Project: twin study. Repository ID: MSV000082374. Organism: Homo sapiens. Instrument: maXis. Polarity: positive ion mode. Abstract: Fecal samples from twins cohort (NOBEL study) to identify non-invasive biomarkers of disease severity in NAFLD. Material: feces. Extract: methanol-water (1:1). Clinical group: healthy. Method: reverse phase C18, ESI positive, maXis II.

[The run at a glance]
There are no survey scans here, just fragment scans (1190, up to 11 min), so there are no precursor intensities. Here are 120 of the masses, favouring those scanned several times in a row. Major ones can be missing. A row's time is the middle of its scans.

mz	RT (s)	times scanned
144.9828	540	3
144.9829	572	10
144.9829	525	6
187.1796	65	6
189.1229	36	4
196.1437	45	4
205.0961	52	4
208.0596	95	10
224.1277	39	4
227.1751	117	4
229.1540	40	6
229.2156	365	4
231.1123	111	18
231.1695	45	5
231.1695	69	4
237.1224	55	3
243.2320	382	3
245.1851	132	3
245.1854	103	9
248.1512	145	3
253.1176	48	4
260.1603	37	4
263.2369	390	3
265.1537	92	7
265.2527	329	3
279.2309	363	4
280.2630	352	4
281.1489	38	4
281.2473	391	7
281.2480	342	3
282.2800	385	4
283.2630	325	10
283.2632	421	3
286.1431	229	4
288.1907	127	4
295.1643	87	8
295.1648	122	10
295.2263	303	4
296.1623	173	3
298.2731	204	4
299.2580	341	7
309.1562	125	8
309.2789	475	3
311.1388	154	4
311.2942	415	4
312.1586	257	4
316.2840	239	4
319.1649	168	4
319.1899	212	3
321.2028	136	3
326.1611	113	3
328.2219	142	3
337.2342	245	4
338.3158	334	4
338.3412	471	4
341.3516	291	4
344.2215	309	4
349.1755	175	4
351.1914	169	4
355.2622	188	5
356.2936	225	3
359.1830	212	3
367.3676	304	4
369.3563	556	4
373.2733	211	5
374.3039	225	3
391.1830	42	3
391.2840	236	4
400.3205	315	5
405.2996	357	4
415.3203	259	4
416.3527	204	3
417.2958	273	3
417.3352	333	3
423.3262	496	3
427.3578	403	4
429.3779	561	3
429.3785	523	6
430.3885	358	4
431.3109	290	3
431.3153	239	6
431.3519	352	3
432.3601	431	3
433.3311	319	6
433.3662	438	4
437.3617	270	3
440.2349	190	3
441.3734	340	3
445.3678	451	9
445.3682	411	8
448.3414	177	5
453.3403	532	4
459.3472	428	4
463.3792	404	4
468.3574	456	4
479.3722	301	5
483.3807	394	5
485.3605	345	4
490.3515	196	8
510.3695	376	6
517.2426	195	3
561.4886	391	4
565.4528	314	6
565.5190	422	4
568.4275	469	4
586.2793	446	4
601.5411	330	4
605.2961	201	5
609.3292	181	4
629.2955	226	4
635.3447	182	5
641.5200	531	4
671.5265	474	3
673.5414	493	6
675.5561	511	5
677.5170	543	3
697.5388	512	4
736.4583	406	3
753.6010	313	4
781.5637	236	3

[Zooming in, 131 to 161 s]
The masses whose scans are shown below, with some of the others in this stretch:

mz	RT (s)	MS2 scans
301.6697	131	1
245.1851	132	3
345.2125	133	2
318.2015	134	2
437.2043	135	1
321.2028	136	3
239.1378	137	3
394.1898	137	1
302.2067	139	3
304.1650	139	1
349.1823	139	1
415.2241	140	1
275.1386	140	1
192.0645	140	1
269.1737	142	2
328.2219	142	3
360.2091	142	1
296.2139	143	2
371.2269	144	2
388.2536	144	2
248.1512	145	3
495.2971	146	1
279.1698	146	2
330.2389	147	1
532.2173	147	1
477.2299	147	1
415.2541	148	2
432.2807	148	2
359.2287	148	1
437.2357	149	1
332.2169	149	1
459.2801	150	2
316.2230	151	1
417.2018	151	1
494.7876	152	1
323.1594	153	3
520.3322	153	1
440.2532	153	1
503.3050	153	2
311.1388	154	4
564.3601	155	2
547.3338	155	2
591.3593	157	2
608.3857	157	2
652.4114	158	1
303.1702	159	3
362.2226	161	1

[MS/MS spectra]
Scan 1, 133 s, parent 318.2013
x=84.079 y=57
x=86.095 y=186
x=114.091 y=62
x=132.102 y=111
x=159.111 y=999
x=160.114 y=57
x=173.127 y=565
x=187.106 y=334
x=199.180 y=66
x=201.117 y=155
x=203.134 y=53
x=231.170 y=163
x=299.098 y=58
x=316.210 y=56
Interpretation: Likely formula C14H27N3O5 ([M+H]+, ion C14H28N3O5+). Estimated probability 0.95. Likely class: Carboxylic acids and derivatives.
Peak assignments: 84.079 C5H10N+; 86.095 C5H12N+; 114.091 C6H12NO+; 159.111 C7H15N2O2+; 173.127 C8H17N2O2+; 187.106 C8H15N2O3+; 199.180 C11H23N2O+; 231.170 C11H23N2O3+ (C3H5NO2 lost)
Chance of each structure for C14H27N3O5 [M+H]+: 0.25 Ser-Val-Leu, CC(C)CC(NC(=O)C(NC(=O)C(N)CO)C(C)C)C(=O)O; 0.12 Ser-Val-Ile, CCC(C)C(NC(=O)C(NC(=O)C(N)CO)C(C)C)C(=O)O; 0.63 other

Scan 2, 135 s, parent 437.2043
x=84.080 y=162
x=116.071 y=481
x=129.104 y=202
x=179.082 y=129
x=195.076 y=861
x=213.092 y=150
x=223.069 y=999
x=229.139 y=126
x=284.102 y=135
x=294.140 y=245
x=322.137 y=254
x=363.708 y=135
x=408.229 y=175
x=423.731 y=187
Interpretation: Tentative composition C20H29N4O7+. This scan alone may not settle the call. Estimated probability 0.62.
Peak assignments: 84.080 C5H10N+; 116.071 C5H10NO2+; 195.076 C9H11N2O3+; 223.069 C10H11N2O4+; 322.137 C15H20N3O5+

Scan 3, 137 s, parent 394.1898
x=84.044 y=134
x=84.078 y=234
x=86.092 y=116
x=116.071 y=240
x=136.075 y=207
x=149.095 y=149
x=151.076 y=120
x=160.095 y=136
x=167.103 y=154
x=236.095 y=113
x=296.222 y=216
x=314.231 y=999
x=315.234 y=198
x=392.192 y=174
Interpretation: Neutral losses: SO3 to 314.231. Fragments with one fitting formula: 84.044 C4H6NO+.

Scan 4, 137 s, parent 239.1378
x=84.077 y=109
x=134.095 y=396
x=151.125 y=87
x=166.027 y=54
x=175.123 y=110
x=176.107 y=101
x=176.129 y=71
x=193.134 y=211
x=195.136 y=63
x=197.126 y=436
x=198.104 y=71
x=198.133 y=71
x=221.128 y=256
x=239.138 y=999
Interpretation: Likely formula C12H18N2O3 ([M+H]+, ion C12H19N2O3+). Estimated probability 0.80. Likely class: Carboxylic acids and derivatives.
Peak assignments: 134.095 C9H12N+; 175.123 C11H15N2+ (CH2O2 + H2O lost); 176.107 C11H14NO+ (CH5NO2 lost); 197.126 C10H17N2O2+ (C2H2O lost); 221.128 C12H17N2O2+ (H2O lost); 239.138 C12H19N2O3+ (precursor)
Chance of each structure for C12H18N2O3 [M+H]+: 0.11 CC(=O)NC(CCCCn1cccc1)C(=O)O (in silico); 0.89 other

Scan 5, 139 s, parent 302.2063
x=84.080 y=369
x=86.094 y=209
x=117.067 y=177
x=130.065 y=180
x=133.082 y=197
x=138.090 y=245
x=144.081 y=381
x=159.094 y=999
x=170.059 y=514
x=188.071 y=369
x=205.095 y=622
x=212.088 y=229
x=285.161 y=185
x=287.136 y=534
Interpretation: Tentative composition C14H28N3O4+. This scan alone may not settle the call. Some main peaks are unassigned, so the spectrum may be mixed.

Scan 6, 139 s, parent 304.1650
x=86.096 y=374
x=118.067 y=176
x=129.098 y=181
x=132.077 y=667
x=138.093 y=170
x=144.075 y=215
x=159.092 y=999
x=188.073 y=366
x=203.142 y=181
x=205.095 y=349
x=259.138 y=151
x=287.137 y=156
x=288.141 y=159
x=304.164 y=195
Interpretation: [M+H]+ of C16H21N3O3; a weak lead is tryptophylvaline, CC(C)C(NC(=O)C(N)Cc1c[nH]c2ccccc12)C(=O)O or something close to it. Estimated probability 0.51. Likely class: Carboxylic acids and derivatives.
Peak assignments: 86.096 C5H12N+; 144.075 C5H10N3O2+; 159.092 C10H11N2+; 203.142 C14H19O+; 205.095 C11H13N2O2+ (C5H9NO lost); 287.137 C16H19N2O3+ (NH3 lost); 304.164 C16H22N3O3+ (precursor)

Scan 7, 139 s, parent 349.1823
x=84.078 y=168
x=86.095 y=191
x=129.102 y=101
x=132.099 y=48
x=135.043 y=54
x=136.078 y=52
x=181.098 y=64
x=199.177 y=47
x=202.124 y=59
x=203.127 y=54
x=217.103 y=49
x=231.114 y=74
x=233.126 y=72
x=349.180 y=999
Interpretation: Fragments with one fitting formula: 86.095 C5H12N+.

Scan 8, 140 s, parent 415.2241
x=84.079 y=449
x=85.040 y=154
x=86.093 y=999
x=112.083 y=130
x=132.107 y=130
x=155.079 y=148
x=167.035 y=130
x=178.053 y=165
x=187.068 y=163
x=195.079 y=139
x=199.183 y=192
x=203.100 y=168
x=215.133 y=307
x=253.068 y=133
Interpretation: Fragments with one fitting formula: 85.040 C3H5N2O+, 84.079 C5H10N+.

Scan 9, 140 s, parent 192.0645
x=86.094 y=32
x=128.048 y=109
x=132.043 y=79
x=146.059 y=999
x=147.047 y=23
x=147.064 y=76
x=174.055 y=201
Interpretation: [M+H]+ of C10H9NO3, probably (2-oxo-2,3-dihydro-1H-indol-3-yl)acetic acid, O=C(O)CC1C(O)=Nc2ccccc21. Estimated probability 0.78. Likely class: Indoles and derivatives.
Peak assignments: 128.048 C9H6N+ (CH2O2 + H2O lost); 132.043 C8H6NO+ (*C1C(O)=Nc2ccccc21); 146.059 C9H8NO+ (CH2O2 lost); 174.055 C10H8NO2+ (H2O lost)
Chance of each structure for C10H9NO3 [M+H]+: 0.78 (2-oxo-2,3-dihydro-1H-indol-3-yl)acetic acid, O=C(O)CC1C(O)=Nc2ccccc21; 0.03 4-hydroxy-1,2-dihydroquinoline-2-carboxylic acid, O=C(O)C1C=C(O)c2ccccc2N1; 0.19 other

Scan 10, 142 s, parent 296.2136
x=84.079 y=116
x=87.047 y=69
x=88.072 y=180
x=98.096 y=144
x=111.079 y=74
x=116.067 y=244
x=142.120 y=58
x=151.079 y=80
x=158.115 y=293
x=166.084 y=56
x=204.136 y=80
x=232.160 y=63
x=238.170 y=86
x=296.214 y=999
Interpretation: Fragments with one fitting formula: 98.096 C6H12N+, 84.079 C5H10N+.

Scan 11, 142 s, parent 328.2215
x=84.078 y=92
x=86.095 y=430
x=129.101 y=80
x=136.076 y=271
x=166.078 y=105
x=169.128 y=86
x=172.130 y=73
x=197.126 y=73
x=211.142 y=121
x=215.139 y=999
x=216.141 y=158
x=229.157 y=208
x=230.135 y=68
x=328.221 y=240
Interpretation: Likely formula C16H29N3O4 ([M+H]+, ion C16H30N3O4+). Estimated probability 0.78. Likely class: Carboxylic acids and derivatives.
Peak assignments: 86.095 C5H12N+; 129.101 C6H13N2O+; 136.076 C8H10NO+; 197.126 C10H17N2O2+; 211.142 C11H19N2O2+; 215.139 C10H19N2O3+; 328.221 C16H30N3O4+ (precursor)
Chance of each structure for C16H29N3O4 [M+H]+: 0.24 Ile-Pro-Val, CCC(C)C(N)C(=O)N1CCCC1C(=O)NC(C(=O)O)C(C)C; 0.05 Leu-Pro-Val, CC(C)CC(N)C(=O)N1CCCC1C(=O)NC(C(=O)O)C(C)C; 0.71 other

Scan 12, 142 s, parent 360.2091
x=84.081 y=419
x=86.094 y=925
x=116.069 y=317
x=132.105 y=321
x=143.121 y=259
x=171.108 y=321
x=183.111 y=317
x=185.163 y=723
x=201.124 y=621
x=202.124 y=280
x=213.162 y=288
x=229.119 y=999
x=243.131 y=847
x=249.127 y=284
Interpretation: Tentative composition C16H30N3O6+. This scan alone may not settle the call.

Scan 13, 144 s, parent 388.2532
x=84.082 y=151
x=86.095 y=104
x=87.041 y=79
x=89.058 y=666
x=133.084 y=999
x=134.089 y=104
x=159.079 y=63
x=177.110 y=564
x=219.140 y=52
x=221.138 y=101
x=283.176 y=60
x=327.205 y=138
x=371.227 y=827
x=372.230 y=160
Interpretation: [M+NH4]+ of C16H34O9, probably Octaethylene glycol, OCCOCCOCCOCCOCCOCCOCCOCCO. Estimated probability 0.87. Likely class: Organooxygen compounds.
Peak assignments: 89.058 C4H9O2+ (*CCOCCO); 133.084 C6H13O3+ (*CCOCCOCCO); 159.079 C11H11O+; 177.110 C8H17O4+ (*CCOCCOCCOCCO); 371.227 C16H35O9+ (NH3 lost)
Chance of each structure for C16H34O9 [M+NH4]+: 0.87 Octaethylene glycol, OCCOCCOCCOCCOCCOCCOCCOCCO; 0.13 other

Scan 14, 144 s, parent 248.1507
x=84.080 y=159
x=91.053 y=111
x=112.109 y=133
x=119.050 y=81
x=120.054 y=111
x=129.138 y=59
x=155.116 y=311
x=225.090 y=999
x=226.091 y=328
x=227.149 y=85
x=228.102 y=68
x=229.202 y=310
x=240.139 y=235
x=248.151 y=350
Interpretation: Tentative composition C11H22NO5+. This scan alone may not settle the call. Some main peaks are unassigned, so the spectrum may be mixed.

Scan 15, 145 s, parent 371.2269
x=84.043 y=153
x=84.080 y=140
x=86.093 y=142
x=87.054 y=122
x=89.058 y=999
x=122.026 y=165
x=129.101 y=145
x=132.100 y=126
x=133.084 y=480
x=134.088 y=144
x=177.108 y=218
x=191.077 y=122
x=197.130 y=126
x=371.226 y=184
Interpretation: Elutes with scan 13, and the two masses fit one molecule, C16H34O9, as [M+NH4]+ there and [M+H]+ here. From this scan alone: Fragments with one fitting formula: 89.058 C4H9O2+, 87.054 C3H7N2O+, 84.080 C5H10N+.

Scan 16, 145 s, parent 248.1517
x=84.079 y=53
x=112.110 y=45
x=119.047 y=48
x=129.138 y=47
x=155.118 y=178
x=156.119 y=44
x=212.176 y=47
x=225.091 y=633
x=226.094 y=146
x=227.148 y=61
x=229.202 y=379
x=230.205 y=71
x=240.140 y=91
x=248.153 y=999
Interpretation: Fragments with one fitting formula: 129.138 C7H17N2+, 84.079 C5H10N+.

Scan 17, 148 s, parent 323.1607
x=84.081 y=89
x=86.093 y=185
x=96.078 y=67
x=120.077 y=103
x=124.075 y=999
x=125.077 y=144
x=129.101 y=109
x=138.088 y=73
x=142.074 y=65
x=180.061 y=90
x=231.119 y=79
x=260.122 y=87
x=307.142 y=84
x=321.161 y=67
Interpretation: Likely formula C16H22N2O5 ([M+H]+, ion C16H23N2O5+). This scan alone may not settle the call. Estimated probability 0.71.
Peak assignments: 84.081 C5H10N+; 124.075 C7H10NO+; 129.101 C6H13N2O+

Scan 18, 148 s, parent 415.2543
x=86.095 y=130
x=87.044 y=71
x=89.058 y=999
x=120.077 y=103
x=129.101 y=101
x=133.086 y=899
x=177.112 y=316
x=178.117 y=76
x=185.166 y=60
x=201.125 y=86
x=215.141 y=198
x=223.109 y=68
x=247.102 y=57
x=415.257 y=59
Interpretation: Fragments with one fitting formula: 89.058 C4H9O2+, 87.044 C4H7O2+, 86.095 C5H12N+.

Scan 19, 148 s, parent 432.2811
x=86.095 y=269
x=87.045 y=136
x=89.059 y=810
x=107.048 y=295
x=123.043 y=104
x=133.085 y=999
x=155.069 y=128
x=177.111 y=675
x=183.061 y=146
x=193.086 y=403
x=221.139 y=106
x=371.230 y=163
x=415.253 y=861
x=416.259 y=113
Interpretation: Tentative composition C18H42NO10+. This ion alone may not settle the call. Estimated probability 0.87.
Peak assignments: 87.045 C4H7O2+; 89.059 C4H9O2+; 107.048 C7H7O+; 123.043 C7H7O2+; 133.085 C6H13O3+; 155.069 C8H11O3+; 177.111 C8H17O4+; 193.086 C11H13O3+; 221.139 C10H21O5+; 415.253 C18H39O10+ (NH3 lost)

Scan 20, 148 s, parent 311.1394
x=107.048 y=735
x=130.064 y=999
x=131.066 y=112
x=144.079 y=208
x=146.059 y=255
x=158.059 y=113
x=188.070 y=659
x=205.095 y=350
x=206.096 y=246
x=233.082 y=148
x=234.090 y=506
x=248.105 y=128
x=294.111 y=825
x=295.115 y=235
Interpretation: [M+H]+ of C18H18N2O3; a weak lead is O=C(O)C(Cc1c[nH]c2ccccc12)NCc1ccc(O)cc1 or something close to it. Estimated probability 0.52.
Peak assignments: 107.048 C7H7O+; 130.064 C9H8N+; 144.079 C10H10N+; 146.059 C9H8NO+; 158.059 C10H8NO+; 188.070 C11H10NO2+; 205.095 C11H13N2O2+; 206.096 C15H12N+; 234.090 C16H12NO+ (C2H7NO2 lost); 248.105 C17H14NO+ (CH5NO2 lost); 294.111 C18H16NO3+ (NH3 lost)
Chance of each structure for C18H18N2O3 [M+H]+: 0.31 O=C(O)C(Cc1c[nH]c2ccccc12)NCc1ccc(O)cc1; 0.69 other

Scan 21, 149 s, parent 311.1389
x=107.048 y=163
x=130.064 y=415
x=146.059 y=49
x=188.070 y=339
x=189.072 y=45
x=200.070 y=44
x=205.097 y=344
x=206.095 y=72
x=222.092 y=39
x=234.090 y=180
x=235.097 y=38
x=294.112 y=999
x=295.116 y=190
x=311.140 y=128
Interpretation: [M+H]+ of C18H18N2O3; a weak lead is O=C(O)C(Cc1c[nH]c2ccccc12)NCc1ccc(O)cc1 or something close to it. Estimated probability 0.52.
Peak assignments: 107.048 C7H7O+; 130.064 C9H8N+; 146.059 C9H8NO+; 188.070 C11H10NO2+; 200.070 C12H10NO2+; 205.097 C11H13N2O2+; 206.095 C15H12N+; 234.090 C16H12NO+ (C2H7NO2 lost); 294.112 C18H16NO3+ (NH3 lost); 311.140 C18H19N2O3+ (precursor)
Chance of each structure for C18H18N2O3 [M+H]+: 0.31 O=C(O)C(Cc1c[nH]c2ccccc12)NCc1ccc(O)cc1; 0.69 other

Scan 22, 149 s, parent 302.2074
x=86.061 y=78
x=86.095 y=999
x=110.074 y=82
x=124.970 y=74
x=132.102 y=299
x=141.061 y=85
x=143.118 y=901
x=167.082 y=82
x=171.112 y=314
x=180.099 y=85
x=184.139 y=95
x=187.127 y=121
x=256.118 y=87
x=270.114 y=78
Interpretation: Likely formula C14H27N3O4 ([M+H]+, ion C14H28N3O4+). Estimated probability 0.71.
Peak assignments: 86.095 C5H12N+; 132.102 C6H14NO2+; 143.118 C7H15N2O+; 171.112 C8H15N2O2+
Chance of each structure for C14H27N3O4 [M+H]+: 0.14 Gly-Leu-Leu, CC(C)CC(NC(=O)C(CC(C)C)NC(=O)CN)C(=O)O; 0.11 Gly-Leu-Ile, CCC(C)C(NC(=O)C(CC(C)C)NC(=O)CN)C(=O)O; 0.09 Gly-Ile-Ile, CCC(C)C(NC(=O)C(NC(=O)CN)C(C)CC)C(=O)O; 0.08 Gly-Ile-Leu, CCC(C)C(NC(=O)CN)C(=O)NC(CC(C)C)C(=O)O; 0.58 other

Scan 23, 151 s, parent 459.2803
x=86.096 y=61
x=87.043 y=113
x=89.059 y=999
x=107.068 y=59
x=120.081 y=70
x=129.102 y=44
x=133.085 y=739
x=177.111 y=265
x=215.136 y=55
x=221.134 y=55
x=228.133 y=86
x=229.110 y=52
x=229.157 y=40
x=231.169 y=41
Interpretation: [M+H]+ of C20H42O11, probably decaethylene glycol, OCCOCCOCCOCCOCCOCCOCCOCCOCCOCCO. Estimated probability 0.86.
Peak assignments: 87.043 C4H7O2+; 89.059 C4H9O2+ (*CCOCCO); 107.068 C4H11O3+ (*OCCOCCO); 133.085 C6H13O3+ (*CCOCCOCCO); 177.111 C8H17O4+ (*CCOCCOCCOCCO)
Chance of each structure for C20H42O11 [M+H]+: 0.86 decaethylene glycol, OCCOCCOCCOCCOCCOCCOCCOCCOCCOCCO; 0.14 other

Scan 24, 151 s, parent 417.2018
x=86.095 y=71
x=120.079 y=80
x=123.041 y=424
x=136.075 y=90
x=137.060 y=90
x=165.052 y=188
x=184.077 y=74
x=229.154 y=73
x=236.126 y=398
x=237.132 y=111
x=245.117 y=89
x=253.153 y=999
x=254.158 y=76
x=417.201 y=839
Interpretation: Tentative composition C22H29N2O6+. Estimated probability 0.55.
Peak assignments: 86.095 C5H12N+; 120.079 C8H10N+; 136.075 C8H10NO+; 137.060 C8H9O2+; 165.052 C9H9O3+; 229.154 C11H21N2O3+; 236.126 C13H18NO3+; 237.132 C10H21O6+; 245.117 C15H17O3+; 253.153 C13H21N2O3+; 417.201 C22H29N2O6+ (precursor)

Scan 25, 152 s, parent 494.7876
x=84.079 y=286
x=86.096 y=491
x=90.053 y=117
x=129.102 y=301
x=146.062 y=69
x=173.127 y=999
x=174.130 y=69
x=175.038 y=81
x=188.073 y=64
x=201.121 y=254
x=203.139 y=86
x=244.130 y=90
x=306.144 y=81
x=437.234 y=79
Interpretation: Fragments with one fitting formula: 90.053 C3H8NO2+, 86.096 C5H12N+.

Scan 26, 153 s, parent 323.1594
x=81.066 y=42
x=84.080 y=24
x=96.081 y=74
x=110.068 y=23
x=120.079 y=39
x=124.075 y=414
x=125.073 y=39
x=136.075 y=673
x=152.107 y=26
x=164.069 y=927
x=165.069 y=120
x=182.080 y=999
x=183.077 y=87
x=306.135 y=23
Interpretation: Tentative composition C16H23N2O5+. Estimated probability 0.51.
Peak assignments: 96.081 C6H10N+; 124.075 C7H10NO+; 136.075 C8H10NO+; 164.069 C9H10NO2+; 165.069 C13H9+; 182.080 C9H12NO3+

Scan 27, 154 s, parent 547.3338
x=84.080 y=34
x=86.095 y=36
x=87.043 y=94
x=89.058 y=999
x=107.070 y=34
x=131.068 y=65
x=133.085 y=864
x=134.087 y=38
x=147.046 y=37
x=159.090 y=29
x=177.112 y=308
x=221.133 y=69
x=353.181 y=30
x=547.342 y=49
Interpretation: [M+H]+ of C24H50O13; best candidate, uncertain: dodecaethylene glycol, OCCOCCOCCOCCOCCOCCOCCOCCOCCOCCOCCOCCO. Estimated probability 0.68. Likely class: Organooxygen compounds.
Peak assignments: 87.043 C4H7O2+; 89.058 C4H9O2+; 131.068 C6H11O3+; 133.085 C6H13O3+; 177.112 C8H17O4+
Chance of each structure for C24H50O13 [M+H]+: 0.68 dodecaethylene glycol, OCCOCCOCCOCCOCCOCCOCCOCCOCCOCCOCCOCCO; 0.32 other

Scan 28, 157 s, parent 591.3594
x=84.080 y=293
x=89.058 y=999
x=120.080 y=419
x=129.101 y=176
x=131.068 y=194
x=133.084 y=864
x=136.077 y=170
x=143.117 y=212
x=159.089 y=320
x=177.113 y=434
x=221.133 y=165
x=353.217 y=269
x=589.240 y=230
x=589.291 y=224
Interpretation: Fragments with one fitting formula: 120.080 C8H10N+, 84.080 C5H10N+.

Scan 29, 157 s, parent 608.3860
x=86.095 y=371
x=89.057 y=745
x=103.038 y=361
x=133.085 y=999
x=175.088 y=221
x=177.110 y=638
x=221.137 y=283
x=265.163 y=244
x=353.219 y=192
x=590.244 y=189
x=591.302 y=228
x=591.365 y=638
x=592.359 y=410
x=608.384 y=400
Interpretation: Tentative composition C26H58NO14+.

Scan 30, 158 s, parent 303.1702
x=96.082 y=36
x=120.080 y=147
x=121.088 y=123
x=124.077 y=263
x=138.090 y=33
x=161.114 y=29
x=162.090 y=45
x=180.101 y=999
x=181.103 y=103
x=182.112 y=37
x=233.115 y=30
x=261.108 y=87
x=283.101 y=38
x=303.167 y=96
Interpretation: Likely formula C17H22N2O3 ([M+H]+, ion C17H23N2O3+). This scan alone may not settle the call. Estimated probability 0.78.
Peak assignments: 120.080 C8H10N+; 162.090 C10H12NO+; 180.101 C10H14NO2+; 303.167 C17H23N2O3+ (precursor)

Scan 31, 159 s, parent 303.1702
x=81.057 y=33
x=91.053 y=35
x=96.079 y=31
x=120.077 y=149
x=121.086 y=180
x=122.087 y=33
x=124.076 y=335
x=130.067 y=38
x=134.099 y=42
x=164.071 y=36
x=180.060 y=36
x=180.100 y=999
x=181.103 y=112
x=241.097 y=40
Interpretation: Tentative composition C17H23N2O3+. Estimated probability 0.53.
Peak assignments: 121.086 C5H13O3+; 124.076 C7H10NO+; 180.100 C10H14NO2+; 241.097 C14H13N2O2+

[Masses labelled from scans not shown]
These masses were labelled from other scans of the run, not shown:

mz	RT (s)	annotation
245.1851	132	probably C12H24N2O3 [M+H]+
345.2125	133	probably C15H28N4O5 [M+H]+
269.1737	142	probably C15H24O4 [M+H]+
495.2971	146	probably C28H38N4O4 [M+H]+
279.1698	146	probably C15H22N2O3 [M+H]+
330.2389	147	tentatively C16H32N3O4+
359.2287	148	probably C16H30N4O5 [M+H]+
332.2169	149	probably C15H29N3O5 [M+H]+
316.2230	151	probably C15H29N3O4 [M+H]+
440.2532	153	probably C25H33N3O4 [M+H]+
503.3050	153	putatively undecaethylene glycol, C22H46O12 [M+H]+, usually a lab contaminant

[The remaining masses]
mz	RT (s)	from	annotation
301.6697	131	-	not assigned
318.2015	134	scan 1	probably C14H27N3O5 [M+H]+
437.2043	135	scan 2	tentatively C20H29N4O7+
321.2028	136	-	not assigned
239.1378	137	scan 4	probably C12H18N2O3 [M+H]+
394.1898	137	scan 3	not assigned
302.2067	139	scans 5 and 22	probably C14H27N3O4 [M+H]+
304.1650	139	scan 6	tentatively tryptophylvaline or an isomer, C16H21N3O3 [M+H]+
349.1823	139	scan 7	not assigned
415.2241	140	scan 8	not assigned
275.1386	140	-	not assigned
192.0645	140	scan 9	likely (2-oxo-2,3-dihydro-1H-indol-3-yl)acetic acid, C10H9NO3 [M+H]+
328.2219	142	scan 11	probably C16H29N3O4 [M+H]+
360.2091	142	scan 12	tentatively C16H30N3O6+
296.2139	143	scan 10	not assigned
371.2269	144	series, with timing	probably [M+H]+ of the molecule that gives 388.2536 (likely Octaethylene glycol), usually a lab contaminant
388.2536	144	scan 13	likely Octaethylene glycol, C16H34O9 [M+NH4]+, usually a lab contaminant
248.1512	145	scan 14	tentatively C11H22NO5+ (the spectrum may be mixed)
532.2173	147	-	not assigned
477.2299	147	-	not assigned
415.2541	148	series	probably a PEG-type polymer or detergent, in a series 44.026 Da apart in neutral mass
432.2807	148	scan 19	tentatively C18H42NO10+
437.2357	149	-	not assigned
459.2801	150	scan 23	likely decaethylene glycol, C20H42O11 [M+H]+, usually a lab contaminant
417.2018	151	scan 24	tentatively C22H29N2O6+
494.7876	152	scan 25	not assigned
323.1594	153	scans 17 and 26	probably C16H22N2O5 [M+H]+
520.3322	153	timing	probably [M+NH4]+ of the molecule that gives 503.3050 (putatively undecaethylene glycol), usually a lab contaminant
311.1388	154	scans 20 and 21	tentatively O=C(O)C(Cc1c[nH]c2ccccc12)NCc1ccc(O)cc1 or an isomer, C18H18N2O3 [M+H]+
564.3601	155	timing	probably [M+NH4]+ of the molecule that gives 547.3338 (tentatively dodecaethylene glycol), usually a lab contaminant
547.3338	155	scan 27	tentatively dodecaethylene glycol, C24H50O13 [M+H]+, usually a lab contaminant
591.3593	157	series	probably a PEG-type polymer or detergent, in a series 44.026 Da apart in neutral mass
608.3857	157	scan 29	tentatively C26H58NO14+
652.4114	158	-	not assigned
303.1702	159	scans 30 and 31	probably C17H22N2O3 [M+H]+
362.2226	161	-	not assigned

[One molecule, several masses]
- At 144 s, 2 masses probably come from one molecule, likely Octaethylene glycol (C16H34O9), usually a lab contaminant: 388.2536 [M+NH4]+ and 371.2269 [M+H]+.
- At 153 s, 2 masses probably come from one molecule, putatively undecaethylene glycol (C22H46O12), usually a lab contaminant: 503.3050 [M+H]+ and 520.3322 [M+NH4]+.
- At 155 s, 2 masses probably come from one molecule, tentatively dodecaethylene glycol (C24H50O13), usually a lab contaminant: 547.3338 [M+H]+ and 564.3601 [M+NH4]+.